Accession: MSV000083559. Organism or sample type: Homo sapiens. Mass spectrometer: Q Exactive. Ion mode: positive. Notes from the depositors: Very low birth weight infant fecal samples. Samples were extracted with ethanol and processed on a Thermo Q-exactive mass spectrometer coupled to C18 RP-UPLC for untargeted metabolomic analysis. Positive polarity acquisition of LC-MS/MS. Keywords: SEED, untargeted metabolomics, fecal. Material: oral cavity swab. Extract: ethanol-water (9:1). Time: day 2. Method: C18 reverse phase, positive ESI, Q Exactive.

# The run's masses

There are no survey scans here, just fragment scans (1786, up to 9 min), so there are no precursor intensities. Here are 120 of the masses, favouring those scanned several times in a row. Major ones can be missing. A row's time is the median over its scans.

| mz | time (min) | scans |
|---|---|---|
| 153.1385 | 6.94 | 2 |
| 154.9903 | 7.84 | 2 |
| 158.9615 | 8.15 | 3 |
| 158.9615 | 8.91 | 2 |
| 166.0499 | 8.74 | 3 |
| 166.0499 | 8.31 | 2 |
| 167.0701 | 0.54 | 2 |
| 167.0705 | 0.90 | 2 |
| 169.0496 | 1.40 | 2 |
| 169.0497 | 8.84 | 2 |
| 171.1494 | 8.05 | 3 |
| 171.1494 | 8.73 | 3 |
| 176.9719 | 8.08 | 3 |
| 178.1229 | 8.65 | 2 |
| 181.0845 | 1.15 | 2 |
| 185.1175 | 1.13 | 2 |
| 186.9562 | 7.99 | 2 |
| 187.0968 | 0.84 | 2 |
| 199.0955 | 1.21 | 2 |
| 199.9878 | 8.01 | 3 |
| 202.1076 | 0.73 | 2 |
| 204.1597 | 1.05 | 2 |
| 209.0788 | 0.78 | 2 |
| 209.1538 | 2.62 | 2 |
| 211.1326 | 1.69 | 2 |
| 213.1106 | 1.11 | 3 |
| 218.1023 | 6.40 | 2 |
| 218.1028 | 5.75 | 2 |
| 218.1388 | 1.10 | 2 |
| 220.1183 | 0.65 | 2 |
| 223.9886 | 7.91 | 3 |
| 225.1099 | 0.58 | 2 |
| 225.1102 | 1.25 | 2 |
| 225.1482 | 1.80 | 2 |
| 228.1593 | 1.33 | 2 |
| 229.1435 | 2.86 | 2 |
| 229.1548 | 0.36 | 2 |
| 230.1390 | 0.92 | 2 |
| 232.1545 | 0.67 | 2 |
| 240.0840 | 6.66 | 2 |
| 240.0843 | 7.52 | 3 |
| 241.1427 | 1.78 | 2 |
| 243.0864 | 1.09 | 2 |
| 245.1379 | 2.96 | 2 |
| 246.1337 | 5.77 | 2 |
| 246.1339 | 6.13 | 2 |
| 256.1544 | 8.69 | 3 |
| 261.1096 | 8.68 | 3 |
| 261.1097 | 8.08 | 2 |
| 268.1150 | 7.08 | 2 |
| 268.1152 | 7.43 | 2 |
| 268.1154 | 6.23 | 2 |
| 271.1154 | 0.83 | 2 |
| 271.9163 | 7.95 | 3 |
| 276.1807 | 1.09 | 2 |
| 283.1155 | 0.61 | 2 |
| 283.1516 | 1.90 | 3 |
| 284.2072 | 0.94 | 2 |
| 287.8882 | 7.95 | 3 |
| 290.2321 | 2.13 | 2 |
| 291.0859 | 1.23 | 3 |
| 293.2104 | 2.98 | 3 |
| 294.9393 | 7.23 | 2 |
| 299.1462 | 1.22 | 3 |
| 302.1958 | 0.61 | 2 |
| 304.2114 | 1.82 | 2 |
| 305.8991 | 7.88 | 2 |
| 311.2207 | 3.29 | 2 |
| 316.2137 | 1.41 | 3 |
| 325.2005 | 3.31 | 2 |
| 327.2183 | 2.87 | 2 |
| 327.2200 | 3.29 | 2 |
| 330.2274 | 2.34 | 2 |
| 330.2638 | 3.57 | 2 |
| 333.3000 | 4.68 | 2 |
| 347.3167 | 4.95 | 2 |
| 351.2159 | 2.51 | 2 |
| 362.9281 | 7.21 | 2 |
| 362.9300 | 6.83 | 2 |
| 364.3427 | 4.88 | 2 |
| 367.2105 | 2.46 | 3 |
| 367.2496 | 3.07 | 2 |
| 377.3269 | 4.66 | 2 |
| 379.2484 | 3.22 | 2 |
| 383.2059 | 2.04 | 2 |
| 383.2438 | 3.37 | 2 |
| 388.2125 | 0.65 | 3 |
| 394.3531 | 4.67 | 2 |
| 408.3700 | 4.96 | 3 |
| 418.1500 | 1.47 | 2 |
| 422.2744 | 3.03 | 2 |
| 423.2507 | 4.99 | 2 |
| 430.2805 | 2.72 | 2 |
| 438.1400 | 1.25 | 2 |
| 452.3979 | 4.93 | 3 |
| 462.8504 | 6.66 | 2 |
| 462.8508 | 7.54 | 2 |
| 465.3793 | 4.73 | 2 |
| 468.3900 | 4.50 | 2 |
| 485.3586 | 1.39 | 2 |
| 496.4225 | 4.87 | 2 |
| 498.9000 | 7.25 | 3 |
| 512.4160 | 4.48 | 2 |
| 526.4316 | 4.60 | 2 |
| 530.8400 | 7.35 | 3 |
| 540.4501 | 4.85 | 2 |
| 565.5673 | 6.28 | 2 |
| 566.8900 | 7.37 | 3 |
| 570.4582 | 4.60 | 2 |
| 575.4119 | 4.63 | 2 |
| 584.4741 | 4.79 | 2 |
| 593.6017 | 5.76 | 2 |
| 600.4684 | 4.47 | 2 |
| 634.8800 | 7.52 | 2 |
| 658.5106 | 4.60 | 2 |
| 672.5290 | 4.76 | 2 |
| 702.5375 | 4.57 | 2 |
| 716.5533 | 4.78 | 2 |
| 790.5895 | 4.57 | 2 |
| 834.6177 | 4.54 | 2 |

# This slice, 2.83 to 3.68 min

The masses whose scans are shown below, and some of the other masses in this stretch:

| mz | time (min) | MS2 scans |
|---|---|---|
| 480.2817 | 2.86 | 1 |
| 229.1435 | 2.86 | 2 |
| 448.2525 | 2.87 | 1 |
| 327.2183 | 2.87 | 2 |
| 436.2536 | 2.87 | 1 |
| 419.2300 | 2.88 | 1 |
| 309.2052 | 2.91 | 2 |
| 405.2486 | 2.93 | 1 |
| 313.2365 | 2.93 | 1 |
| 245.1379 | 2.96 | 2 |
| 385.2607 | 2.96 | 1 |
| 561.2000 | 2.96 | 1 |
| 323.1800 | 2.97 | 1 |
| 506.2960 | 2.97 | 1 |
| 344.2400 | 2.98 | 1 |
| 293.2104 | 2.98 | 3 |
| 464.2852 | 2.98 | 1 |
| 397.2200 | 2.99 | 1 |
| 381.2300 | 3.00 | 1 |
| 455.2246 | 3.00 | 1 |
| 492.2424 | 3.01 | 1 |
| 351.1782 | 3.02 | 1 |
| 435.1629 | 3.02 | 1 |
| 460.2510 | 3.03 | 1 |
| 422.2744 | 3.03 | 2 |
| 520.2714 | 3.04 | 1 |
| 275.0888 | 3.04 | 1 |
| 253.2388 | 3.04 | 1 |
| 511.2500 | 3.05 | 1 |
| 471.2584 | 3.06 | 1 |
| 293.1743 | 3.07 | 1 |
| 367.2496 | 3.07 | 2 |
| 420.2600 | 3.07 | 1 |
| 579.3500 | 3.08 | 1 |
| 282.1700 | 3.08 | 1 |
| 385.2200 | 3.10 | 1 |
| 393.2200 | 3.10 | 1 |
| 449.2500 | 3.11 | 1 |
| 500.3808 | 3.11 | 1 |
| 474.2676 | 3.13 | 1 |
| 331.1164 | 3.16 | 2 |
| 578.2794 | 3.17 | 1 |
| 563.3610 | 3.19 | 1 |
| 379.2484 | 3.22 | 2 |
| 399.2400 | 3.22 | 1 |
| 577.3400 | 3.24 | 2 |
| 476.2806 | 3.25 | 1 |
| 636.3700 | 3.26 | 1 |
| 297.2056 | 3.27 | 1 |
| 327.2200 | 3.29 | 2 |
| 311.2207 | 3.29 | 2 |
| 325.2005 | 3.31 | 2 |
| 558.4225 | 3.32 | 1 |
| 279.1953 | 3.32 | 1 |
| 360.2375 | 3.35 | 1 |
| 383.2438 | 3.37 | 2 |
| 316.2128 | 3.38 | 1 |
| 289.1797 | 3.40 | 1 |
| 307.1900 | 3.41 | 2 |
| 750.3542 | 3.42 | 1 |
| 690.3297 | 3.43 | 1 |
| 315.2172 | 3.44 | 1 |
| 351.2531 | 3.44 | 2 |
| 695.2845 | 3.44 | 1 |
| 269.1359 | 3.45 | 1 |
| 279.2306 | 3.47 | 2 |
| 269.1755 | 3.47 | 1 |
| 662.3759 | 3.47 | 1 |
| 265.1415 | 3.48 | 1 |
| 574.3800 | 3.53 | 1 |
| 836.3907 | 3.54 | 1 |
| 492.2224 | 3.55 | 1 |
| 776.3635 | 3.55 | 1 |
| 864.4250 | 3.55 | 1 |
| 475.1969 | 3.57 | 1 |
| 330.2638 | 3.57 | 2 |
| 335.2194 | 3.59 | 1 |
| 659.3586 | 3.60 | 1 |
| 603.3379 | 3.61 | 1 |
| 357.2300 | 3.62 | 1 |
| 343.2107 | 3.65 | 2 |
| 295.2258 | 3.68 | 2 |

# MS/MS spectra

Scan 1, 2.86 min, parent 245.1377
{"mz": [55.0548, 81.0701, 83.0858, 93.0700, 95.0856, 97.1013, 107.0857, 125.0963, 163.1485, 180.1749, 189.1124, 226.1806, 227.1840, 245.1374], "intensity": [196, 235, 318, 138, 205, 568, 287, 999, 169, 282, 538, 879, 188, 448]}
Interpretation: Ion formula probably C12H21O5+. (p = 0.67).
Peak assignments: 55.0548: C4H7+; 81.0701: C6H9+; 83.0858: C6H11+; 93.0700: C7H9+; 95.0856: C7H11+; 97.1013: C7H13+; 107.0857: C8H11+; 125.0963: C8H13O+; 189.1124: C9H17O4+ loss of C3H4O; 245.1374: C12H21O5+ precursor

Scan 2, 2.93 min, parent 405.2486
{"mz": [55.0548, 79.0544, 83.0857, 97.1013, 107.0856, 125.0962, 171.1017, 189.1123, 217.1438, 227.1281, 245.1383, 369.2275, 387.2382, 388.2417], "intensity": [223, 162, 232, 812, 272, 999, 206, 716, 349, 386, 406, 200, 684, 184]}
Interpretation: Ion formula probably C20H37O8+.
Peak assignments: 55.0548: C4H7+; 79.0544: C6H7+; 83.0857: C6H11+; 97.1013: C7H13+; 107.0856: C8H11+; 125.0962: C8H13O+; 171.1017: C9H15O3+; 189.1123: C9H17O4+; 217.1438: C11H21O4+; 227.1281: C12H19O4+; 245.1383: C12H21O5+; 369.2275: C20H33O6+ loss of 2 H2O; 387.2382: C20H35O7+ loss of H2O

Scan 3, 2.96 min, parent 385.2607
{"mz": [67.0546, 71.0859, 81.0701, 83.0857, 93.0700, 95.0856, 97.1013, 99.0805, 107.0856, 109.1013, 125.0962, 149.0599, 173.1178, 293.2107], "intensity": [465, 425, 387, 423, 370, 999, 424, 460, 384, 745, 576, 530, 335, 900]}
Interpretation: Ion formula probably C21H37O6+. (p = 0.56).
Peak assignments: 67.0546: C5H7+; 71.0859: C5H11+; 81.0701: C6H9+; 83.0857: C6H11+; 93.0700: C7H9+; 95.0856: C7H11+; 97.1013: C7H13+; 99.0805: C6H11O+; 107.0856: C8H11+; 109.1013: C8H13+; 125.0962: C8H13O+; 149.0599: C9H9O2+; 173.1178: C9H17O3+; 293.2107: C18H29O3+ loss of C3H8O3

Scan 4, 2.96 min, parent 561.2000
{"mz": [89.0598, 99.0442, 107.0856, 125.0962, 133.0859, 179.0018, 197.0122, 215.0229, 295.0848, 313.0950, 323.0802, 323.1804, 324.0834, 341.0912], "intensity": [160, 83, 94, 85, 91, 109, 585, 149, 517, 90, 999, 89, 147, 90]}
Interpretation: Low-mass fragments fit 107.0856 C8H11+, 89.0598 C4H9O2+. Often a marker: 89.0598 (polyethylene glycol unit); isomers are possible. Formula candidates: C34H29N2O6+, score 0.09. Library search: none.

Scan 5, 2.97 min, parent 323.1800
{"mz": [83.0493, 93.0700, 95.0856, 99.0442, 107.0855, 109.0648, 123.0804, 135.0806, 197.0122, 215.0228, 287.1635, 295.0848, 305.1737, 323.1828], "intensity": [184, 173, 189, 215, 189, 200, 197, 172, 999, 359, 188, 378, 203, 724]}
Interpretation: Low-mass fragments fit 107.0855 C8H11+, 95.0856 C7H11+, 93.0700 C7H9+. Formula: undetermined. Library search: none.

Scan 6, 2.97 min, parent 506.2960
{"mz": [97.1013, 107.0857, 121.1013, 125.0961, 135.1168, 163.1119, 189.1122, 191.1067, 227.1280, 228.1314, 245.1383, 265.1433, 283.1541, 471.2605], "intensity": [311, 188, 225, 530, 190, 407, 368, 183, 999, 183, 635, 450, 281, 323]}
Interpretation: Ion formula probably C24H44NO10+. (p = 0.81).
Peak assignments: 97.1013: C7H13+; 107.0857: C8H11+; 121.1013: C9H13+; 125.0961: C8H13O+; 135.1168: C10H15+; 163.1119: C11H15O+; 189.1122: C9H17O4+; 191.1067: C12H15O2+; 227.1280: C12H19O4+; 245.1383: C12H21O5+; 265.1433: C15H21O4+; 283.1541: C15H23O5+; 471.2605: C24H39O9+ loss of H2O + NH3

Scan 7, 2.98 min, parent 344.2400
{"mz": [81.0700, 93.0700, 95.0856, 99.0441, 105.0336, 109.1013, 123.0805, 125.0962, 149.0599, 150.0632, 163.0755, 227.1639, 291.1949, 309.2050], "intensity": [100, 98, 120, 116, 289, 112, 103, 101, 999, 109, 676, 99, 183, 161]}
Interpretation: Losses from the precursor: H2O + NH3 to 309.2050. Low-mass fragments fit 109.1013 C8H13+, 95.0856 C7H11+, 93.0700 C7H9+, 81.0700 C6H9+. Formula: undetermined. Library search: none.

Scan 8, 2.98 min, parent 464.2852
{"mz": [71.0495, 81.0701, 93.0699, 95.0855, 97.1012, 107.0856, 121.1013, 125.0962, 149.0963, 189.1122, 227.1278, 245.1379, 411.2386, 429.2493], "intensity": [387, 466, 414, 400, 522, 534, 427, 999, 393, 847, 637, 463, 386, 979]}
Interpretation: Ion formula probably C22H42NO9+.
Peak assignments: 71.0495: C4H7O+; 81.0701: C6H9+; 93.0699: C7H9+; 95.0855: C7H11+; 97.1012: C7H13+; 107.0856: C8H11+; 121.1013: C9H13+; 125.0962: C8H13O+; 149.0963: C10H13O+; 189.1122: C9H17O4+; 227.1278: C12H19O4+; 245.1379: C12H21O5+; 411.2386: C22H35O7+ loss of 2 H2O + NH3; 429.2493: C22H37O8+ loss of H2O + NH3

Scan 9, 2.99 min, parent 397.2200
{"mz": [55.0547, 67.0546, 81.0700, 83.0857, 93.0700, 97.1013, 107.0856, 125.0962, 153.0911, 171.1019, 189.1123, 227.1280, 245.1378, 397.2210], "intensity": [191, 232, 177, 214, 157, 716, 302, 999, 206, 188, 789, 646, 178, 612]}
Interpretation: Ion formula probably C19H34NaO7+. This spectrum alone may not be enough to confirm it. (p = 0.66).
Peak assignments: 55.0547: C4H7+; 67.0546: C5H7+; 81.0700: C6H9+; 83.0857: C6H11+; 93.0700: C7H9+; 97.1013: C7H13+; 107.0856: C8H11+; 125.0962: C8H13O+; 153.0911: C9H13O2+; 171.1019: C9H15O3+; 189.1123: C9H17O4+; 227.1280: C12H19O4+; 397.2210: C19H34NaO7+ precursor

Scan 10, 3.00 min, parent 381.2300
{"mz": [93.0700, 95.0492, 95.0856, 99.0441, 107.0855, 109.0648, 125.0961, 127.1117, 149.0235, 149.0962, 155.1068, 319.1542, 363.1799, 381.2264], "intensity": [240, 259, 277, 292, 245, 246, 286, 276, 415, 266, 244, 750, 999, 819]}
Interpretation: Ion formula probably C21H33O6+. This scan alone may not settle the call. (p = 0.58).
Peak assignments: 93.0700: C7H9+; 95.0492: C6H7O+; 95.0856: C7H11+; 99.0441: C5H7O2+; 107.0855: C8H11+; 109.0648: C7H9O+; 125.0961: C8H13O+; 127.1117: C8H15O+; 149.0235: C8H5O3+; 149.0962: C10H13O+; 155.1068: C9H15O2+; 319.1542: C18H23O5+; 381.2264: C21H33O6+ precursor

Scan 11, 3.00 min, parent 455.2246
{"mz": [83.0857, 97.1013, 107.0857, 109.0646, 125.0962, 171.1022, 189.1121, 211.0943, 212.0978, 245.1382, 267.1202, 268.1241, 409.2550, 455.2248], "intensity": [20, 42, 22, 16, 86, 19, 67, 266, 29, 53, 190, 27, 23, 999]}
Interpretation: Ion formula probably C21H36NaO9+.
Peak assignments: 83.0857: C6H11+; 97.1013: C7H13+; 107.0857: C8H11+; 109.0646: C7H9O+; 125.0962: C8H13O+; 171.1022: C9H15O3+; 189.1121: C9H17O4+; 211.0943: C9H16NaO4+; 245.1382: C12H21O5+; 267.1202: C12H20NaO5+; 455.2248: C21H36NaO9+ precursor

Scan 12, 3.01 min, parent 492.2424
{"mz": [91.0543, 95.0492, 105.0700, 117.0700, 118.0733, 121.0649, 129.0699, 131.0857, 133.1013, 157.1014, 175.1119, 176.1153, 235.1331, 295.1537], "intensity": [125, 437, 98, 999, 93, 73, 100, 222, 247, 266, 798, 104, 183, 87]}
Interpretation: Ion C22H38NO11+, likely [M+NH4]+ of C22H34O11; structure open. (p = 0.88).
Peak assignments: 91.0543: C7H7+; 95.0492: C6H7O+; 105.0700: C8H9+; 117.0700: C9H9+; 121.0649: C8H9O+; 129.0699: C10H9+; 131.0857: C10H11+; 133.1013: C10H13+; 157.1014: C12H13+; 175.1119: C12H15O+; 235.1331: C14H19O3+; 295.1537: C16H23O5+

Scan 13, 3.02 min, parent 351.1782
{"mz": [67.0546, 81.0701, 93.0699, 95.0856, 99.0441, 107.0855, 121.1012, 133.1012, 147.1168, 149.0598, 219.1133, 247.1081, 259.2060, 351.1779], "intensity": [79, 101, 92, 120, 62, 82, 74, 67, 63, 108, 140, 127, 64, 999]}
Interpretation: Ion C17H28NaO6+, likely [M+Na]+ of C17H28O6; structure open. This ion alone may not settle the call. (p = 0.72).
Peak assignments: 67.0546: C5H7+; 81.0701: C6H9+; 93.0699: C7H9+; 95.0856: C7H11+; 99.0441: C5H7O2+; 107.0855: C8H11+; 121.1012: C9H13+; 133.1012: C10H13+; 147.1168: C11H15+; 149.0598: C9H9O2+; 351.1779: C17H28NaO6+ precursor

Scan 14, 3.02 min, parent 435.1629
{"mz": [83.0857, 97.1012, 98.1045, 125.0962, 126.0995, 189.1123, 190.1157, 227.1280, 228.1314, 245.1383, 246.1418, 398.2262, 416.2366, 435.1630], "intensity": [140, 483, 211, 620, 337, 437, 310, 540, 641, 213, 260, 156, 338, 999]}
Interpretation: Ion formula probably C20H28NaO9+. This ion alone may not settle the call. (p = 0.62).
Peak assignments: 83.0857: C6H11+; 97.1012: C7H13+; 125.0962: C8H13O+; 189.1123: C9H17O4+; 227.1280: C12H19O4+; 245.1383: C12H21O5+; 246.1418: C19H18+•; 435.1630: C20H28NaO9+ precursor

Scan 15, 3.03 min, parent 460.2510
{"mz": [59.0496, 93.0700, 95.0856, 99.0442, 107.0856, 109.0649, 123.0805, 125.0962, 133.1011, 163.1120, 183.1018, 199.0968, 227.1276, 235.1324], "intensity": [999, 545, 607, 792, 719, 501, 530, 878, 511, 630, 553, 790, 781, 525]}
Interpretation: Ion formula probably C22H38NO9+. (p = 0.78).
Peak assignments: 59.0496: C3H7O+; 93.0700: C7H9+; 95.0856: C7H11+; 99.0442: C5H7O2+; 107.0856: C8H11+; 109.0649: C7H9O+; 123.0805: C8H11O+; 125.0962: C8H13O+; 133.1011: C10H13+; 163.1120: C11H15O+; 183.1018: C10H15O3+; 199.0968: C10H15O4+; 227.1276: C12H19O4+; 235.1324: C14H19O3+

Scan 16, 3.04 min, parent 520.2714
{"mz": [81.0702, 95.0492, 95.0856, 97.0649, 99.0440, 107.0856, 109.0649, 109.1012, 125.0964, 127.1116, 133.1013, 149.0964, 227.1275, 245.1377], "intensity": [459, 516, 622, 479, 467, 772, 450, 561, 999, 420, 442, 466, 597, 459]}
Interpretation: Ion formula probably C26H43NNaO6S+. This ion alone may not settle the call. (p = 0.78).
Peak assignments: 81.0702: C6H9+; 95.0492: C6H7O+; 95.0856: C7H11+; 97.0649: C6H9O+; 99.0440: C5H7O2+; 107.0856: C8H11+; 109.0649: C7H9O+; 109.1012: C8H13+; 125.0964: C8H13O+; 127.1116: C8H15O+; 133.1013: C10H13+; 149.0964: C10H13O+; 227.1275: C12H19O4+

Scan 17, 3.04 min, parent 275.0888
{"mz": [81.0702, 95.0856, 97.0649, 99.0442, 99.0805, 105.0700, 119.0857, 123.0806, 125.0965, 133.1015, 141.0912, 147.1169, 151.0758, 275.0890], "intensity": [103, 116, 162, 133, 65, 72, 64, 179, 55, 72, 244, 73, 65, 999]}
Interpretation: Ion C13H16NaO5+, likely [M+Na]+ of C13H16O5; structure open. (p = 0.81).
Peak assignments: 81.0702: C6H9+; 95.0856: C7H11+; 97.0649: C6H9O+; 99.0442: C5H7O2+; 99.0805: C6H11O+; 105.0700: C8H9+; 119.0857: C9H11+; 123.0806: C8H11O+; 125.0965: C8H13O+; 133.1015: C10H13+; 141.0912: C8H13O2+; 147.1169: C11H15+; 151.0758: C9H11O2+; 275.0890: C13H16NaO5+ precursor

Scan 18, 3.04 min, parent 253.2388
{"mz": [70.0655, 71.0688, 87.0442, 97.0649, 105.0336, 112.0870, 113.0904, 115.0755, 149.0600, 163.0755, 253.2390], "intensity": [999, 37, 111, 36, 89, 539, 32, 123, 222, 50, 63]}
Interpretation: Low-mass fragments fit 70.0655 C4H8N+. Often a marker: 70.0655 (proline immonium); isomers are possible. Formula candidates: C14H29N4+, score 0.11. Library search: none.

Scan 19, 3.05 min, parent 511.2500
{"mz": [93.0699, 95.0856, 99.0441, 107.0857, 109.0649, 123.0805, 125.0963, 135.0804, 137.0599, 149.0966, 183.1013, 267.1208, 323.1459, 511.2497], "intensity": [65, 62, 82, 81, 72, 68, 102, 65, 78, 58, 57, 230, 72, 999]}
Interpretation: Ion formula probably C24H40NaO10+. (p = 0.78).
Peak assignments: 93.0699: C7H9+; 95.0856: C7H11+; 99.0441: C5H7O2+; 107.0857: C8H11+; 109.0649: C7H9O+; 123.0805: C8H11O+; 125.0963: C8H13O+; 135.0804: C9H11O+; 137.0599: C8H9O2+; 149.0966: C10H13O+; 183.1013: C10H15O3+; 267.1208: C12H20NaO5+; 323.1459: C15H24NaO6+; 511.2497: C24H40NaO10+ precursor

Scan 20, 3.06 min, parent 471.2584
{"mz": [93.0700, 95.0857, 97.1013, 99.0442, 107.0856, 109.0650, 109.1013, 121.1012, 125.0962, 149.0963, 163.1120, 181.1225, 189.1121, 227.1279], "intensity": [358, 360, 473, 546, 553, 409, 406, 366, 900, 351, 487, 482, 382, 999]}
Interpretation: Ion formula probably C24H39O9+. (p = 0.88).
Peak assignments: 93.0700: C7H9+; 95.0857: C7H11+; 97.1013: C7H13+; 99.0442: C5H7O2+; 107.0856: C8H11+; 109.0650: C7H9O+; 109.1013: C8H13+; 121.1012: C9H13+; 125.0962: C8H13O+; 149.0963: C10H13O+; 163.1120: C11H15O+; 181.1225: C11H17O2+; 189.1121: C9H17O4+; 227.1279: C12H19O4+

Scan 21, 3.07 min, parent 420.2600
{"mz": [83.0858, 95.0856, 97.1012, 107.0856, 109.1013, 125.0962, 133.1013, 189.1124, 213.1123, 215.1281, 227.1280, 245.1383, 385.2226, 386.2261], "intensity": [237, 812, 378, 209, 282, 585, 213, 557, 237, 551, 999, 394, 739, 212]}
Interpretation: Ion formula probably C20H38NO8+.
Peak assignments: 83.0858: C6H11+; 95.0856: C7H11+; 97.1012: C7H13+; 107.0856: C8H11+; 109.1013: C8H13+; 125.0962: C8H13O+; 133.1013: C10H13+; 189.1124: C9H17O4+; 213.1123: C11H17O4+; 215.1281: C11H19O4+; 227.1280: C12H19O4+; 245.1383: C12H21O5+; 385.2226: C20H33O7+ loss of H2O + NH3

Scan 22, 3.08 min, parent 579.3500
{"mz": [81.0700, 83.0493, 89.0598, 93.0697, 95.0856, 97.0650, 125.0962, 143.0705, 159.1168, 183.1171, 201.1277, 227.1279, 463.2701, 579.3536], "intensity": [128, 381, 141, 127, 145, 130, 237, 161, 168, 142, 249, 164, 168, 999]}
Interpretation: Low-mass fragments fit 159.1168 C12H15+, 95.0856 C7H11+, 93.0697 C7H9+, 89.0598 C4H9O2+, 81.0700 C6H9+. Often a marker: 89.0598 (polyethylene glycol unit); isomers are possible. Formula candidates: C32H51O9+, score 0.16. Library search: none.

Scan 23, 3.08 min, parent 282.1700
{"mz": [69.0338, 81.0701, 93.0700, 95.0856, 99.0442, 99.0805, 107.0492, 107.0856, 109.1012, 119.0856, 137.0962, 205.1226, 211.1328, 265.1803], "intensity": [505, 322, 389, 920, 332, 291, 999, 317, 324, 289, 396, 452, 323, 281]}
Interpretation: Ion C15H24NO4+, likely [M+NH4]+ of C15H20O4; structure open. (p = 0.76).
Peak assignments: 69.0338: C4H5O+; 81.0701: C6H9+; 93.0700: C7H9+; 95.0856: C7H11+; 99.0442: C5H7O2+; 99.0805: C6H11O+; 107.0492: C7H7O+; 107.0856: C8H11+; 109.1012: C8H13+; 119.0856: C9H11+; 137.0962: C9H13O+; 205.1226: C13H17O2+ loss of C2H7NO2; 211.1328: C12H19O3+ loss of C3H5NO

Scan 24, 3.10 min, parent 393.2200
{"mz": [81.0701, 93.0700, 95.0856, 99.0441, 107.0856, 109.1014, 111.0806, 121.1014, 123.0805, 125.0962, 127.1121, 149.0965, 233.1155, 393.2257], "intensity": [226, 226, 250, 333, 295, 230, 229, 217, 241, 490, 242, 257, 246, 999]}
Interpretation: Low-mass fragments fit 121.1014 C9H13+, 109.1014 C8H13+, 107.0856 C8H11+, 95.0856 C7H11+, 93.0700 C7H9+, 81.0701 C6H9+. Formula: undetermined. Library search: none.

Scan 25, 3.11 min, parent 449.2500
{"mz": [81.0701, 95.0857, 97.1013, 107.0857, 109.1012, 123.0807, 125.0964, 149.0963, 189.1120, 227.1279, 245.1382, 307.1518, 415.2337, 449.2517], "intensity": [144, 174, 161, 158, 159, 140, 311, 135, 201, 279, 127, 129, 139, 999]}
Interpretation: Ion C23H38NaO7+, likely [M+Na]+ of C23H38O7; structure open. This scan alone may not settle the call. (p = 0.71).
Peak assignments: 81.0701: C6H9+; 95.0857: C7H11+; 97.1013: C7H13+; 107.0857: C8H11+; 109.1012: C8H13+; 123.0807: C8H11O+; 125.0964: C8H13O+; 149.0963: C10H13O+; 189.1120: C9H17O4+; 227.1279: C12H19O4+; 245.1382: C12H21O5+; 307.1518: C15H24NaO5+; 449.2517: C23H38NaO7+ precursor

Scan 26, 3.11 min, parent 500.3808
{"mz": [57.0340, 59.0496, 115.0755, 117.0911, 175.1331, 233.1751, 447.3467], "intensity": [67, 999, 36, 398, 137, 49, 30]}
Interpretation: [M+NH4]+ of C24H50O9, probably PPG (8), CC(O)COC(C)COC(C)COC(C)COC(C)COC(C)COC(C)COC(C)CO. (p = 0.72). Likely class: Organooxygen compounds.
Possible structures for C24H50O9 [M+NH4]+ (probability): PPG (8), CC(O)COC(C)COC(C)COC(C)COC(C)COC(C)COC(C)COC(C)CO, p=0.72; CC(O)COC(C)COC(C)COC(C)COCC(C)OCC(C)OCC(C)OCC(C)O, p=0.06; something else, p=0.22
Peak assignments: 57.0340: C3H5O+; 59.0496: C3H7O+; 117.0911: C6H13O2+; 175.1331: C9H19O3+; 233.1751: C12H25O4+

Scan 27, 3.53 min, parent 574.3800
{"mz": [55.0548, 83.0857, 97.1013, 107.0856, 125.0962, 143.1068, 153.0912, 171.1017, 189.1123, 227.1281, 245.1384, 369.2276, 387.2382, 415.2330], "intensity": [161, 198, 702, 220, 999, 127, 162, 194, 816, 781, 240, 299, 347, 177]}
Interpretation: Low-mass fragments fit 107.0856 C8H11+, 97.1013 C7H13+, 83.0857 C6H11+, 55.0548 C4H7+. Formula: undetermined. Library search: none.

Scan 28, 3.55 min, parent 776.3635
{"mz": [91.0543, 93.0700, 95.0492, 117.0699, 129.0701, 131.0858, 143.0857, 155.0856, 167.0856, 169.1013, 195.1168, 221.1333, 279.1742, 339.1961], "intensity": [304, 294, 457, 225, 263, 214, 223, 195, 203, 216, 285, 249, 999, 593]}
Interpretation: Ion formula probably C36H58NO17+. This scan alone may not settle the call. (p = 0.72).
Peak assignments: 91.0543: C7H7+; 93.0700: C7H9+; 95.0492: C6H7O+; 117.0699: C9H9+; 129.0701: C10H9+; 131.0858: C10H11+; 143.0857: C11H11+; 155.0856: C12H11+; 167.0856: C13H11+; 169.1013: C13H13+; 195.1168: C15H15+; 221.1333: C17H17+; 279.1742: C20H23O+; 339.1961: C22H27O3+

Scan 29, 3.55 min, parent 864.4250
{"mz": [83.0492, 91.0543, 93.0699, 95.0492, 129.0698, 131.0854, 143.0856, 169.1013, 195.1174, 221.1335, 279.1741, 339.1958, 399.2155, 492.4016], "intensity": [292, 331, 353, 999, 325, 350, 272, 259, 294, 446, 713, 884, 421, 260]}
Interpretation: Low-mass fragments fit 169.1013 C13H13+, 143.0856 C11H11+, 131.0854 C10H11+, 129.0698 C10H9+, 93.0699 C7H9+, 91.0543 C7H7+. Often a marker: 91.0543 (benzyl or tropylium); isomers are possible. Formula: undetermined. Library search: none.

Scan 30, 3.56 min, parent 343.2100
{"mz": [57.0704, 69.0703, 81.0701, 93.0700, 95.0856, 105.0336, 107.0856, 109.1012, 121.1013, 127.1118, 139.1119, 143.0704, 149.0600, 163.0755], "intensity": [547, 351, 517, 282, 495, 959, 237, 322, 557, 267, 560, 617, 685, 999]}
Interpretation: Ion formula probably C18H31O6+. This scan alone may not settle the call. (p = 0.89).
Peak assignments: 57.0704: C4H9+; 69.0703: C5H9+; 81.0701: C6H9+; 93.0700: C7H9+; 95.0856: C7H11+; 105.0336: C7H5O+; 107.0856: C8H11+; 109.1012: C8H13+; 121.1013: C9H13+; 127.1118: C8H15O+; 139.1119: C9H15O+; 143.0704: C7H11O3+; 149.0600: C9H9O2+; 163.0755: C10H11O2+

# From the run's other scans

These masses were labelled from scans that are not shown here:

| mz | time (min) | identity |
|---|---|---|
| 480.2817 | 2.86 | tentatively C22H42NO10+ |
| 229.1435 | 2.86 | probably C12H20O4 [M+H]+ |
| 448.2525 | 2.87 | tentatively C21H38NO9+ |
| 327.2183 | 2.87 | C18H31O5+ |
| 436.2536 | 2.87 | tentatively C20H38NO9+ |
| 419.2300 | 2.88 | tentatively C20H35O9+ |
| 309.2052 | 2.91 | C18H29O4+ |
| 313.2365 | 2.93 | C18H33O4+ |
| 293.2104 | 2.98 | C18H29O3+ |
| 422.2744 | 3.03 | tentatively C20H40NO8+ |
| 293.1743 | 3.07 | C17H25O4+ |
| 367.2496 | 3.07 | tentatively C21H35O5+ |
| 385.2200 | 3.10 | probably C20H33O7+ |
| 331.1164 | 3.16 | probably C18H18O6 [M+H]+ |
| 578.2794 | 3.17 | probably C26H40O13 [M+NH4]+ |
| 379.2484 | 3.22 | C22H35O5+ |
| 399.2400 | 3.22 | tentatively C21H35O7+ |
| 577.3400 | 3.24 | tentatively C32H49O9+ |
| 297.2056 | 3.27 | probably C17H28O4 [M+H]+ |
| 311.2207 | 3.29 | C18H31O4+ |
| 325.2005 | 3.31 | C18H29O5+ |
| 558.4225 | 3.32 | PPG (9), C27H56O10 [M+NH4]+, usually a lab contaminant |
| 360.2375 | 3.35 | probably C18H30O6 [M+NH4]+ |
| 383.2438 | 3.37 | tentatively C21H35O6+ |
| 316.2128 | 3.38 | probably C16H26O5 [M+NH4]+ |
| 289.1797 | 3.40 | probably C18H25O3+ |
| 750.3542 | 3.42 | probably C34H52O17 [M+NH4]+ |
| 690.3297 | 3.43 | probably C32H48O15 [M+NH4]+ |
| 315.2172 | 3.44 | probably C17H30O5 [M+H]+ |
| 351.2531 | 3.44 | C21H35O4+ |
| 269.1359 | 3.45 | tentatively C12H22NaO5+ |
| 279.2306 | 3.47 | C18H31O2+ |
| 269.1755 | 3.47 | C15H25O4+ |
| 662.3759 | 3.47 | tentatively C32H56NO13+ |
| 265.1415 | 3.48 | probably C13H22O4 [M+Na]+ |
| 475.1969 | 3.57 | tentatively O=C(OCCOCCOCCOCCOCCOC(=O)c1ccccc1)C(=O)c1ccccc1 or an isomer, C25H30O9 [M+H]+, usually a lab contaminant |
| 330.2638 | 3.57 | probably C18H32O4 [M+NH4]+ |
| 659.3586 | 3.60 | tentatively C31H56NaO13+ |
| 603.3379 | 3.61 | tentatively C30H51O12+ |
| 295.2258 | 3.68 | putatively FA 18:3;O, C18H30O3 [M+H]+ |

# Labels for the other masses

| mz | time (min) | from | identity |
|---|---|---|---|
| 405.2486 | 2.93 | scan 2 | tentatively C20H37O8+ |
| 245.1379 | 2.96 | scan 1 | tentatively C12H21O5+ |
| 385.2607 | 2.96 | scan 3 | tentatively C21H37O6+ |
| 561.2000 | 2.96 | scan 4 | unlabelled |
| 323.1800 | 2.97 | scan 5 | unlabelled |
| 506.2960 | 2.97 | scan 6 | tentatively C24H44NO10+ |
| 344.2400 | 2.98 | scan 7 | unlabelled |
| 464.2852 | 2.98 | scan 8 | tentatively C22H42NO9+ |
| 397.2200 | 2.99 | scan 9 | tentatively C19H34NaO7+ |
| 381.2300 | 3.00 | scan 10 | tentatively C21H33O6+ |
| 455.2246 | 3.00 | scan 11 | tentatively C21H36NaO9+ |
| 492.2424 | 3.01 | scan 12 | probably C22H34O11 [M+NH4]+ |
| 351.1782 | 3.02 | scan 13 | probably C17H28O6 [M+Na]+ |
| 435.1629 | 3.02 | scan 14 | tentatively C20H28NaO9+ |
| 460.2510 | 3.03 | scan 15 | tentatively C22H38NO9+ |
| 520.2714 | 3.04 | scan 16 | tentatively C26H43NNaO6S+ |
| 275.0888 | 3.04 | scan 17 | probably C13H16O5 [M+Na]+ |
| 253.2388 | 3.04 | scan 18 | unlabelled |
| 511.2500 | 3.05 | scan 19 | tentatively C24H40NaO10+ |
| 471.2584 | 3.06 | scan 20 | tentatively C24H39O9+ |
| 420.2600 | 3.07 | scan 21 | tentatively C20H38NO8+ |
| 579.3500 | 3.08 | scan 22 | unlabelled |
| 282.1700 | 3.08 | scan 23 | probably C15H20O4 [M+NH4]+ |
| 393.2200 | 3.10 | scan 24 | unlabelled |
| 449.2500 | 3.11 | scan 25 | probably C23H38O7 [M+Na]+ |
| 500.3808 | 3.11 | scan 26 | likely PPG (8), C24H50O9 [M+NH4]+, usually a lab contaminant |
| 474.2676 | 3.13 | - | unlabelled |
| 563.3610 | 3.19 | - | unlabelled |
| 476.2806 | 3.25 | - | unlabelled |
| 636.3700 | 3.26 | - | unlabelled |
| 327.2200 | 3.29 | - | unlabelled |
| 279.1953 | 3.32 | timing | probably [M+H-H2O]+ of the molecule that gives 297.2056 (C17H28O4) |
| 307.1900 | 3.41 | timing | probably [M+H-2H2O]+ of the molecule that gives 360.2375 (C18H30O6) |
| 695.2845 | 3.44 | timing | probably [M+Na]+ of the molecule that gives 690.3297 (C32H48O15) |
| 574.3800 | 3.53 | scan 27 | unlabelled |
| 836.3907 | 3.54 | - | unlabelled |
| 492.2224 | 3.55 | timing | probably [M+NH4]+ of the molecule that gives 475.1969 (C25H30O9), usually a lab contaminant |
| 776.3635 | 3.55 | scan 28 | tentatively C36H58NO17+ |
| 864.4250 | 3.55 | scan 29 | unlabelled |
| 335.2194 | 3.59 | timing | probably [M+Na]+ of the molecule that gives 330.2638 (C18H32O4) |
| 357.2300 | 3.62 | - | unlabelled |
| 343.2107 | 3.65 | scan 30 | tentatively C18H31O6+ |

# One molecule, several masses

- At 3.27 min, 2 masses probably come from one molecule, C17H28O4: 297.2056 [M+H]+ and 279.1953 [M+H-H2O]+.
- At 3.35 min, 2 masses probably come from one molecule, C18H30O6: 360.2375 [M+NH4]+ and 307.1900 [M+H-2H2O]+.
- At 3.43 min, 2 masses probably come from one molecule, C32H48O15: 690.3297 [M+NH4]+ and 695.2845 [M+Na]+.
- At 3.57 min, 2 masses probably come from one molecule, tentatively O=C(OCCOCCOCCOCCOCCOC(=O)c1ccccc1)C(=O)c1ccccc1 or an isomer (C25H30O9), usually a lab contaminant: 475.1969 [M+H]+ and 492.2224 [M+NH4]+.
- At 3.57 min, 2 masses probably come from one molecule, C18H32O4: 330.2638 [M+NH4]+ and 335.2194 [M+Na]+.